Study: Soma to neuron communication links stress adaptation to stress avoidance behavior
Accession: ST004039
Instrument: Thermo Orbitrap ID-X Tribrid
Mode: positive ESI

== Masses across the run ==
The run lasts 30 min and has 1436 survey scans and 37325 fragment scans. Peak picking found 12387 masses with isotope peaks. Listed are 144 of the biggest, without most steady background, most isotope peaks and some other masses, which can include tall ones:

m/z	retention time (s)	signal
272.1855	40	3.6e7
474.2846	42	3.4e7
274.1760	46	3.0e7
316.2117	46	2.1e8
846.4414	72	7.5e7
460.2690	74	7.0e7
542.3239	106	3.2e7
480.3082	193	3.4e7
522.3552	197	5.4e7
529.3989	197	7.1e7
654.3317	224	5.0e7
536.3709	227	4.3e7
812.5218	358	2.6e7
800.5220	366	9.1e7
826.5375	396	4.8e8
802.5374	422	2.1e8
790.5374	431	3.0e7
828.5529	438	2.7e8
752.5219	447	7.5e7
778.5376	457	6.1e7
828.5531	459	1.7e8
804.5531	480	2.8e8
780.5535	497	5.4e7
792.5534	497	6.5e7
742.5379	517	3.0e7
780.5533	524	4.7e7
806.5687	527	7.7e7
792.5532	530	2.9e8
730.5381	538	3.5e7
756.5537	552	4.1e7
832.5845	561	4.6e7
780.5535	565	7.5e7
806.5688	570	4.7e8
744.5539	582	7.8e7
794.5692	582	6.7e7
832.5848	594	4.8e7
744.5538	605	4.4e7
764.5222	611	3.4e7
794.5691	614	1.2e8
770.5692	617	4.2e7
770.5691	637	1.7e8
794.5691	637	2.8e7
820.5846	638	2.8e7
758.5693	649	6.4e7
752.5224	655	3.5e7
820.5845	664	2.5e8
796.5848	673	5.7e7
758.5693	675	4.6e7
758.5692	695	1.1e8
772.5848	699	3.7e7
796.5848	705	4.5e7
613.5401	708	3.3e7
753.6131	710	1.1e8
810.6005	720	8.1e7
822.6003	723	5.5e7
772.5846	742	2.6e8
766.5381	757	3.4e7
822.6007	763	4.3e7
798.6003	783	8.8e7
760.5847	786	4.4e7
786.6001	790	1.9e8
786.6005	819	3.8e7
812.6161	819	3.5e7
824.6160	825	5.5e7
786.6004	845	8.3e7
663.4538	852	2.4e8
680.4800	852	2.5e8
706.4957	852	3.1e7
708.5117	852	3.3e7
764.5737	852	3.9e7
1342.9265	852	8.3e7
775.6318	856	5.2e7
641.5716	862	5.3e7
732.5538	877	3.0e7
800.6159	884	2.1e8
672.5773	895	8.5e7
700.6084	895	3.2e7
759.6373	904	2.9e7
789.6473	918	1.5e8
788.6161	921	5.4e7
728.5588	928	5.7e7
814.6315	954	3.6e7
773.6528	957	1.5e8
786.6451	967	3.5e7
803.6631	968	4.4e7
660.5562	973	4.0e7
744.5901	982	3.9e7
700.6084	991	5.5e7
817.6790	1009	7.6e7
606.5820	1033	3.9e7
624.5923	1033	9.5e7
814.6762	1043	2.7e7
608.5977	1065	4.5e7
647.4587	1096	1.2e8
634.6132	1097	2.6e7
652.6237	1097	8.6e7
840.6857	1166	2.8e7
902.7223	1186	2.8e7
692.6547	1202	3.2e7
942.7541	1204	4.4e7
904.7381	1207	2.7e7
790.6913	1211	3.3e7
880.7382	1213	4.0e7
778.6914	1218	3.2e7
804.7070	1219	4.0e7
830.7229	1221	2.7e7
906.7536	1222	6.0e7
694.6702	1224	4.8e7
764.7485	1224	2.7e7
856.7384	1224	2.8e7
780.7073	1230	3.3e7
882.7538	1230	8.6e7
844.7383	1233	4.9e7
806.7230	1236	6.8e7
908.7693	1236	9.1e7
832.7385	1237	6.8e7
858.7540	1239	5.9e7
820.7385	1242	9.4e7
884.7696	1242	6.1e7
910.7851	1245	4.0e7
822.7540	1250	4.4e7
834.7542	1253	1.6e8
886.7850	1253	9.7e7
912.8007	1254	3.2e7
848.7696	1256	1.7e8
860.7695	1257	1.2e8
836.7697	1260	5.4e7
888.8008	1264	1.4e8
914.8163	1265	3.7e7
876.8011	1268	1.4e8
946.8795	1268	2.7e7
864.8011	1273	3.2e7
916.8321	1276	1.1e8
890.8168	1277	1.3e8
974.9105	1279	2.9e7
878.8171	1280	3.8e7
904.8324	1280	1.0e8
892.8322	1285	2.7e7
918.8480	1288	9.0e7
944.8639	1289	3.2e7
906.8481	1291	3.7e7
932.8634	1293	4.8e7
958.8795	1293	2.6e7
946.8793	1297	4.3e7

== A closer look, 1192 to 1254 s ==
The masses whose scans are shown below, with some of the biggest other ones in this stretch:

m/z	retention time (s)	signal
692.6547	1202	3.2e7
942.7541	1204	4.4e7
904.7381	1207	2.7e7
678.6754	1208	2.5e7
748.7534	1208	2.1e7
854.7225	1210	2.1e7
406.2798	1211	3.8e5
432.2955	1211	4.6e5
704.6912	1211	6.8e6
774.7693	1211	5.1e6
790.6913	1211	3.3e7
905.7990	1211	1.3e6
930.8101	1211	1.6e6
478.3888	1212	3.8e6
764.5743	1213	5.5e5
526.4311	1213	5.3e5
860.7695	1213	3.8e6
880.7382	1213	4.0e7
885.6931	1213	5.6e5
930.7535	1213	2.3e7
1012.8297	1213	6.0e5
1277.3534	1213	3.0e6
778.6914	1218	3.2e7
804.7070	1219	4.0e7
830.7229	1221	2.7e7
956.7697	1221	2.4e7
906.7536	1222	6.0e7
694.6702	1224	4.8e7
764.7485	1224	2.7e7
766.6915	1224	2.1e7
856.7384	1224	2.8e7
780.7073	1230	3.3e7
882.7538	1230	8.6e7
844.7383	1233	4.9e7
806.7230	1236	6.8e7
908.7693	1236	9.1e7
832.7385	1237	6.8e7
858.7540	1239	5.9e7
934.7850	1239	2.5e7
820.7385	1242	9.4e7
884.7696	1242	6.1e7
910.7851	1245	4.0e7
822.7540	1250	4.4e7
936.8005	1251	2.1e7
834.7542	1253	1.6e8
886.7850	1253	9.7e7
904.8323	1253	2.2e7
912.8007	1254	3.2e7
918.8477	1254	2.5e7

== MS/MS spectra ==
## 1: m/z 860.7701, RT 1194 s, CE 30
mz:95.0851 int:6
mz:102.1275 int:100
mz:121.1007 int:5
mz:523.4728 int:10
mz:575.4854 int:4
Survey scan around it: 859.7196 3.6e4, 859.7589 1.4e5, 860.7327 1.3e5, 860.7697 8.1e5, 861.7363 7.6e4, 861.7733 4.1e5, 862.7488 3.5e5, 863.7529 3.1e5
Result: Tentative composition C54H102NO6+. Estimated probability 0.89. Likely class: Glycerolipids.
Fragment ions: 95.0851 = C7H11+ | 121.1007 = C9H13+

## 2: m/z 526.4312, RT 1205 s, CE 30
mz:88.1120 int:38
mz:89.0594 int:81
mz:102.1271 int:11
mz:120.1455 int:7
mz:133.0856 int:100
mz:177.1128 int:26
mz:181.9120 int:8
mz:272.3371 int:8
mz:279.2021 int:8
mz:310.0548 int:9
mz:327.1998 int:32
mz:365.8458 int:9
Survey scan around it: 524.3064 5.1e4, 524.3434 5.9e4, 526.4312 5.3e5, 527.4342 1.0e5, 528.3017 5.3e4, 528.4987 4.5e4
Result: Ion formula C27H60NO8+; adduct and structure open. Estimated probability 0.94. Likely class: Organooxygen compounds.
Fragment ions: 327.1998 = C14H31O8+

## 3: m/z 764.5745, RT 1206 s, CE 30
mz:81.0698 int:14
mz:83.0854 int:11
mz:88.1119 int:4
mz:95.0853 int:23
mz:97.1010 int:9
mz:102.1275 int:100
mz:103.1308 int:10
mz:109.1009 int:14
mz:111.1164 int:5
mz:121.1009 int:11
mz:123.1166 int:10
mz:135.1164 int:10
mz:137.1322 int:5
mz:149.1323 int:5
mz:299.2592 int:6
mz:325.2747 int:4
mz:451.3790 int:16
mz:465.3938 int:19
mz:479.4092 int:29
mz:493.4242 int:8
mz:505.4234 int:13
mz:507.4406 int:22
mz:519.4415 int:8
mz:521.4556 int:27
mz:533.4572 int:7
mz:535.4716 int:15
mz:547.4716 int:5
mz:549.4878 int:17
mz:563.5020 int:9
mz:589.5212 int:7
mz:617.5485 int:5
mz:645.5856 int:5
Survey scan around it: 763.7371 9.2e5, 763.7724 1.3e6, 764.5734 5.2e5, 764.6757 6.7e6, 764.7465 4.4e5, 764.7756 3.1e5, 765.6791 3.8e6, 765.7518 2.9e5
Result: Fragments with one fitting formula: 137.1322 C10H17+, 135.1164 C10H15+, 123.1166 C9H15+, 121.1009 C9H13+, 109.1009 C8H13+, 102.1275 C6H16N+, 97.1010 C7H13+, 95.0853 C7H11+, 83.0854 C6H11+, 81.0698 C6H9+. The spectrum may be mixed.

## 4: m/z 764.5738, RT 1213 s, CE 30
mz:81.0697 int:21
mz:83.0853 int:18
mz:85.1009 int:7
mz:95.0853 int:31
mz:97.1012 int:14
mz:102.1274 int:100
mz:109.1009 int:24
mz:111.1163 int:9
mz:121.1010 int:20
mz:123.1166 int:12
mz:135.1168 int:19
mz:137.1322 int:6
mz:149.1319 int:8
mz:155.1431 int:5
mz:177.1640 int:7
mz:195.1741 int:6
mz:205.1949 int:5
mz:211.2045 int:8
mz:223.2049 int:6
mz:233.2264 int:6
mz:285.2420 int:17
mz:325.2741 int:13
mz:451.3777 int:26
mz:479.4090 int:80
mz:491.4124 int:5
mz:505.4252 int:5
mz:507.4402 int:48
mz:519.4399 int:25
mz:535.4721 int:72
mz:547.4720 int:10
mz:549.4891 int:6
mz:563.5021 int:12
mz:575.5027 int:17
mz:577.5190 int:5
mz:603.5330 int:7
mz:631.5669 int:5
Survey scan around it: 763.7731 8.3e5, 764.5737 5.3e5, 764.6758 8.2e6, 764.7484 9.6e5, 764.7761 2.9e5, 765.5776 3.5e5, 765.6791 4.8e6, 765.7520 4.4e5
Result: Fragments with one fitting formula: 155.1431 C10H19O+, 149.1319 C11H17+, 137.1322 C10H17+, 135.1168 C10H15+, 123.1166 C9H15+, 121.1010 C9H13+, 111.1163 C8H15+, 109.1009 C8H13+, 102.1274 C6H16N+, 97.1012 C7H13+, 95.0853 C7H11+, 85.1009 C6H13+, 83.0853 C6H11+, 81.0697 C6H9+. The spectrum may be mixed.

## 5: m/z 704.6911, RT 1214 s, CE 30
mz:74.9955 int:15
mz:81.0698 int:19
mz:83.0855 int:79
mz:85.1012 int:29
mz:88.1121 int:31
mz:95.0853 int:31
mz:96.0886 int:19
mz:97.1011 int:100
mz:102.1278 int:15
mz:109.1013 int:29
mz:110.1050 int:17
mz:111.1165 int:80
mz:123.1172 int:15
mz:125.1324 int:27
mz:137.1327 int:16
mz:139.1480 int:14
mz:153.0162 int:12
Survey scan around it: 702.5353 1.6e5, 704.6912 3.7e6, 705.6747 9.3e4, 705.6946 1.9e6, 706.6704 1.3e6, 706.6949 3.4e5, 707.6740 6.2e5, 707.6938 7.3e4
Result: Ion formula C46H90NO3+; adduct and structure open. Estimated probability 0.96.
Fragment ions: 81.0698 = C6H9+ | 83.0855 = C6H11+ | 85.1012 = C6H13+ | 95.0853 = C7H11+ | 97.1011 = C7H13+ | 109.1013 = C8H13+ | 111.1165 = C8H15+ | 123.1172 = C9H15+ | 125.1324 = C9H17+ | 137.1327 = C10H17+ | 139.1480 = C10H19+

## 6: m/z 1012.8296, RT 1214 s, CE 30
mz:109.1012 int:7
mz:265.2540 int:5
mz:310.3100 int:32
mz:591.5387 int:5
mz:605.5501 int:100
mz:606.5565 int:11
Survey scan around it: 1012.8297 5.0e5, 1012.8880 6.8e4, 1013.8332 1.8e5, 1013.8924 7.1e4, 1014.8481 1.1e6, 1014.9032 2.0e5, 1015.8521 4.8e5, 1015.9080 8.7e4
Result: Likely formula C59H114NO9P ([M+H]+, ion C59H115NO9P+). Estimated probability 0.95. Likely class: Glycerophospholipids.
Candidates for C59H114NO9P [M+H]+, with the chance of each: CCCCCCCCC=CCCCCCCCC(=O)OC(COC(=O)CCCCCCCCCCCCCCCCC)COP(=O)(O)OCCNC(=O)CCCCCCCCCCCCCCCCC, p=45% | CCCCCCCCC=CCCCCCCCCCCCCCCCC(=O)OC(COC(=O)CCCCCCCCC)COP(=O)(O)OCCNC(=O)CCCCCCCCCCCCCCCCC, p=3% | something else, p=52%
Fragment ions: 109.1012 = C8H13+ | 310.3100 = C20H40NO+ | 605.5501 = C39H73O4+

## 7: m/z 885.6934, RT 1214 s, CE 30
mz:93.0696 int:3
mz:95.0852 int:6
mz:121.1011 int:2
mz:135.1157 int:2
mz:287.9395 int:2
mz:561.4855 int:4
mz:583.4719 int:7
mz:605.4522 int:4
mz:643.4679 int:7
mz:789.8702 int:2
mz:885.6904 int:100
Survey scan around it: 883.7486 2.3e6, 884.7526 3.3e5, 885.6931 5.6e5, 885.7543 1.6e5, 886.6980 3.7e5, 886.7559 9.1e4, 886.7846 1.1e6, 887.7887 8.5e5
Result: Likely formula C56H94O6 ([M+Na]+, ion C56H94NaO6+). Estimated probability 0.95. Likely class: Glycerolipids.
Fragment ions: 93.0696 = C7H9+ | 95.0852 = C7H11+ | 121.1011 = C9H13+ | 135.1157 = C10H15+ | 583.4719 = C38H63O4+ | 605.4522 = C38H62NaO4+ | 643.4679 = C41H64NaO4+ | 885.6904 = C56H94NaO6+ precursor

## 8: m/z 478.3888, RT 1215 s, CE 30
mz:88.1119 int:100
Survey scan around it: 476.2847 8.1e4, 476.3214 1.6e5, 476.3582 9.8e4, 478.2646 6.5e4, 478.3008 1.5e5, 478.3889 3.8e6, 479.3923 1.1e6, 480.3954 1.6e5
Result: Ion formula C29H52NO4+; adduct and structure open. Estimated probability 0.97.
Fragment ions: 88.1119 = C5H14N+

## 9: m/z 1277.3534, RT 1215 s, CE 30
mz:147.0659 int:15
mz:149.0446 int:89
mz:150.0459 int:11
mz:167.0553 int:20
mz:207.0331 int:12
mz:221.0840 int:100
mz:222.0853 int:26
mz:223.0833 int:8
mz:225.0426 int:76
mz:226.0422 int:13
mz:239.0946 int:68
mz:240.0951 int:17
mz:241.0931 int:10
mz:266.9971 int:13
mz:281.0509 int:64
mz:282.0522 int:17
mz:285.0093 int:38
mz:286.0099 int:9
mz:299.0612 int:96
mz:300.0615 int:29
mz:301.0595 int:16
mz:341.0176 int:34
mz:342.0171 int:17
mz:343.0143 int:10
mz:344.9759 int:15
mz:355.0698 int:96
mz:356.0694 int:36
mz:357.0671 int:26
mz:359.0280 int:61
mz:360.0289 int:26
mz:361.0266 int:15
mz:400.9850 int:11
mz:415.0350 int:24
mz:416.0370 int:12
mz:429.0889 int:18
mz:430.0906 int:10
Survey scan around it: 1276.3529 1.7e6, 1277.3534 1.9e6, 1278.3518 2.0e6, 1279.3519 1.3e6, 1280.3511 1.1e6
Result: Fragments with one fitting formula: 149.0446 C5H9O5+, 147.0659 C7H7N4+.

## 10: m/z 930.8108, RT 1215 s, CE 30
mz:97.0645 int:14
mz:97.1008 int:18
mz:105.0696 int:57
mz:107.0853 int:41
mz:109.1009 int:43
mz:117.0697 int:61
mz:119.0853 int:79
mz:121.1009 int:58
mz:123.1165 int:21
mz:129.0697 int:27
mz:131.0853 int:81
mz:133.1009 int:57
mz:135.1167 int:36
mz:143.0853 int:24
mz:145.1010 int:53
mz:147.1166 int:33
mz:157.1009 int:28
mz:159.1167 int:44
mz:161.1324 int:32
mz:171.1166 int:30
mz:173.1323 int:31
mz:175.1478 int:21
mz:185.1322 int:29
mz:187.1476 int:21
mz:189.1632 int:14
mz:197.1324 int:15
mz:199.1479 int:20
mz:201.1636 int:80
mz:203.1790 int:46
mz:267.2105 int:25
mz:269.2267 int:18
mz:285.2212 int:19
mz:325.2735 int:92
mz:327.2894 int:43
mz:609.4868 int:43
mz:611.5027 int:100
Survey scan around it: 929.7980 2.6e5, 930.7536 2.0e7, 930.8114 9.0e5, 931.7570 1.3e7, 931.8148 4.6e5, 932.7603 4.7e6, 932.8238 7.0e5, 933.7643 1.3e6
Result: Fragments with one fitting formula: 173.1323 C13H17+, 171.1166 C13H15+, 161.1324 C12H17+, 159.1167 C12H15+, 157.1009 C12H13+, 147.1166 C11H15+, 145.1010 C11H13+, 143.0853 C11H11+, 135.1167 C10H15+, 133.1009 C10H13+, 131.0853 C10H11+, 129.0697 C10H9+, 123.1165 C9H15+, 121.1009 C9H13+, 119.0853 C9H11+, 117.0697 C9H9+, 109.1009 C8H13+, 107.0853 C8H11+, 105.0696 C8H9+, 97.1008 C7H13+, 97.0645 C6H9O+. The spectrum may be mixed.

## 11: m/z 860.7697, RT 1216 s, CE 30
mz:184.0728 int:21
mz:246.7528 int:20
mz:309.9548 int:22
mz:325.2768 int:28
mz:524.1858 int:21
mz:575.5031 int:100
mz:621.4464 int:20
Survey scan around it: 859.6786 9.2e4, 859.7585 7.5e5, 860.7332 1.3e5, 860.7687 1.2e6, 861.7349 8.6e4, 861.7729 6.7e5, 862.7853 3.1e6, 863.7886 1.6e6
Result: Tentative composition C54H102NO6+. Estimated probability 0.75.
Fragment ions: 325.2768 = C23H35N+• | 575.5031 = C37H67O4+

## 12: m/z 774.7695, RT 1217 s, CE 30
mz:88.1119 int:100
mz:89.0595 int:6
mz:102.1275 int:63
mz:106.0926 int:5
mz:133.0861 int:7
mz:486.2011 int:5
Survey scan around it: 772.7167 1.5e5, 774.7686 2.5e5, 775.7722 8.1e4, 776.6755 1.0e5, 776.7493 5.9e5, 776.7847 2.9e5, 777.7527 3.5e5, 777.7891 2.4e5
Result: Fragments with one fitting formula: 133.0861 C6H13O3+, 102.1275 C6H16N+, 89.0595 C4H9O2+, 88.1119 C5H14N+.

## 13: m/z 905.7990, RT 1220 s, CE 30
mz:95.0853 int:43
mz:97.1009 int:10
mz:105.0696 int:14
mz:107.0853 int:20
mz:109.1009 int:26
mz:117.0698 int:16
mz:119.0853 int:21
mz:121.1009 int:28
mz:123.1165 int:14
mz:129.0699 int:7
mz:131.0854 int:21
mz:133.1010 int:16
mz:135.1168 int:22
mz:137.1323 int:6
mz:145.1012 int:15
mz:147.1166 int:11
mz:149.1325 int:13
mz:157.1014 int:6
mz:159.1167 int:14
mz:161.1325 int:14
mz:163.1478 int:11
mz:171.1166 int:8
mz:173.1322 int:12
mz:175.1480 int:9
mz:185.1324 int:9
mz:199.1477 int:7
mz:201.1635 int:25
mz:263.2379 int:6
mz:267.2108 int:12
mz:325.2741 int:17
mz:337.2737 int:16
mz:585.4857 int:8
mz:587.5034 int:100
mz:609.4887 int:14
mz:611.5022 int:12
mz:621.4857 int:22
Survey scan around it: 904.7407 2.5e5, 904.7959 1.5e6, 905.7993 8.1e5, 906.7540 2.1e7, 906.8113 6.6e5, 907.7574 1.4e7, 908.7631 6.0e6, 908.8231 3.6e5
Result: Tentative composition C56H106NO7+.

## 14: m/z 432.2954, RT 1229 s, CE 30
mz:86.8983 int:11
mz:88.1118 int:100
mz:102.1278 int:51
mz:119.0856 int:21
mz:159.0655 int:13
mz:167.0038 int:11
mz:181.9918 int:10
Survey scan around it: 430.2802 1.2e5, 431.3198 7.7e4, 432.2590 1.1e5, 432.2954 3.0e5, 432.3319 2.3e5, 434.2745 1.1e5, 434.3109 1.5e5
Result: Tentative composition C22H42NO7+. Estimated probability 0.72. The spectrum may be mixed.
Candidates for C22H38O7 [M+NH4]+, with the chance of each: Ascorbyl palmitate, CCCCCCCCCCCCCCCC(=O)OCC(O)C1OC(=O)C(O)=C1O, p=14% | something else, p=86%
Fragment ions: 88.1118 = C5H14N+ | 102.1278 = C6H16N+ | 119.0856 = C9H11+ | 159.0655 = C7H11O4+

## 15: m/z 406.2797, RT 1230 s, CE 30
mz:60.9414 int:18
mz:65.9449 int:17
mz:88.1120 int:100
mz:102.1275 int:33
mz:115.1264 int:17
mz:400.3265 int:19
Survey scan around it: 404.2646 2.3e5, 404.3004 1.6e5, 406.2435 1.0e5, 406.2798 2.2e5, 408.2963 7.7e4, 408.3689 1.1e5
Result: Tentative composition C20H40NO7+. This ion alone may not settle the call. Estimated probability 0.82.
Fragment ions: 88.1120 = C5H14N+ | 102.1275 = C6H16N+

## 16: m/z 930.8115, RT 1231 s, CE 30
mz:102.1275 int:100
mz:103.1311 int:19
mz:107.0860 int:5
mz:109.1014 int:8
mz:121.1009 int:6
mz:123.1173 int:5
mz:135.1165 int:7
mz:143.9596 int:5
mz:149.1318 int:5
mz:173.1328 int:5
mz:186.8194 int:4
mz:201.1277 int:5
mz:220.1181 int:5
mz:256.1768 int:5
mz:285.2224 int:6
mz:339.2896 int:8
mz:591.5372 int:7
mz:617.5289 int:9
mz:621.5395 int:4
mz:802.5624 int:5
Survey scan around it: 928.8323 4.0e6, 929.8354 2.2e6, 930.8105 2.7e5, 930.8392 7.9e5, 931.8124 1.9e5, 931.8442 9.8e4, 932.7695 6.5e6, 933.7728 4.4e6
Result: Fragments with one fitting formula: 149.1318 C11H17+, 135.1165 C10H15+, 121.1009 C9H13+, 109.1014 C8H13+, 102.1275 C6H16N+. The spectrum may be mixed.

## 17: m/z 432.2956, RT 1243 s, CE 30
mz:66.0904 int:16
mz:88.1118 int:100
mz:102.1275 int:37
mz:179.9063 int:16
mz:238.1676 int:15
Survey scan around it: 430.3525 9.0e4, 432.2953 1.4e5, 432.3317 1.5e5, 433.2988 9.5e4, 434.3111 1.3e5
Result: Fragments with one fitting formula: 102.1275 C6H16N+, 88.1118 C5H14N+. The spectrum may be mixed.

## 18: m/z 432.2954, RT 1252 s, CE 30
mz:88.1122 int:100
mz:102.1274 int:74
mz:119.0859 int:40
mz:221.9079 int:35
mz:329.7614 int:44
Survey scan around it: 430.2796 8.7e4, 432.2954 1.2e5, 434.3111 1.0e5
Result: Tentative composition C22H42NO7+. Estimated probability 0.64.
Fragment ions: 88.1122 = C5H14N+ | 102.1274 = C6H16N+ | 119.0859 = C9H11+

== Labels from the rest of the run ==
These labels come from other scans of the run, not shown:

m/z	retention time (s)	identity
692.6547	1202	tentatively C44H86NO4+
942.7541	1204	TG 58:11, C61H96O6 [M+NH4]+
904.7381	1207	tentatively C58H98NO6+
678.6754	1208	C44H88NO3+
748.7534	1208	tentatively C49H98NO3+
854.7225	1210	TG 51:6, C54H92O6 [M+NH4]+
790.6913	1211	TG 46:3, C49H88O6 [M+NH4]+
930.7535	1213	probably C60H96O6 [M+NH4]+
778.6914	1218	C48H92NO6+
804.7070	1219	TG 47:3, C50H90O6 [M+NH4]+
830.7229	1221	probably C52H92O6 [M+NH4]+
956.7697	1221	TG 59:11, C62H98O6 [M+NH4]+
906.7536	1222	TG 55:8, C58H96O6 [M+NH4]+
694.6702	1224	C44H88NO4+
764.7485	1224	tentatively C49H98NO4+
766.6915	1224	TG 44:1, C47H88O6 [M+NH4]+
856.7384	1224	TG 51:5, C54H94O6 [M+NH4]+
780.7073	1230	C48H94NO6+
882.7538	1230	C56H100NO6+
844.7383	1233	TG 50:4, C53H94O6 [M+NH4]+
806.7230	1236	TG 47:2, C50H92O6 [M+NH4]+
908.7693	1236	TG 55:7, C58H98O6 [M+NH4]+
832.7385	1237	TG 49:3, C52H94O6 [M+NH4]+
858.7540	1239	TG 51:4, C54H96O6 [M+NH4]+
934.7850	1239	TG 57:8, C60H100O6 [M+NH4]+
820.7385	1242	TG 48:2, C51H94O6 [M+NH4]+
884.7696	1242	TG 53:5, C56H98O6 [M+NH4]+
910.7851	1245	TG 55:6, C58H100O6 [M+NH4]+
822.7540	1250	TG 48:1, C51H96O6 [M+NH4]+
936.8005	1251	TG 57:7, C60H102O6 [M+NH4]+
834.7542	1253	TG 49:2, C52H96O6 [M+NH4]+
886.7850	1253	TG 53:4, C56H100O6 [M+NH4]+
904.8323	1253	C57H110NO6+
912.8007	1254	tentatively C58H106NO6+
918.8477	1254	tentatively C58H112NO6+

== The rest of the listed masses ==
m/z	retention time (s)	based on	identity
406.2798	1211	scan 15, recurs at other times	tentatively C20H40NO7+ (perhaps background, or a peak's tail)
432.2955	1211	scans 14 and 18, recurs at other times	tentatively C22H42NO7+ (the spectrum may be mixed) (perhaps background, or a peak's tail)
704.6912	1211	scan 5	C46H90NO3+
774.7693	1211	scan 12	unknown
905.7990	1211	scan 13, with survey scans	probably an isotope peak of 904.7957
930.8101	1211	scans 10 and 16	unknown
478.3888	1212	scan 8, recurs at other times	C29H52NO4+ (perhaps background, or a peak's tail)
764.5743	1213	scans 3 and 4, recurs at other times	unknown (perhaps background, or a peak's tail)
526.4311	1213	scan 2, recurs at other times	C27H60NO8+ (perhaps background, or a peak's tail)
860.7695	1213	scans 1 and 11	tentatively C54H102NO6+
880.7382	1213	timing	probably [M+NH4]+ of the molecule that gives 885.6931 (C56H94O6)
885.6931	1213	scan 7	probably C56H94O6 [M+Na]+
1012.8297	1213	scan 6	probably C59H114NO9P [M+H]+
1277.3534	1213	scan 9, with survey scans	probably an isotope peak of 1276.3528

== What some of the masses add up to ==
- At 1213 s, 2 masses probably come from one molecule, C56H94O6: 885.6931 [M+Na]+ and 880.7382 [M+NH4]+.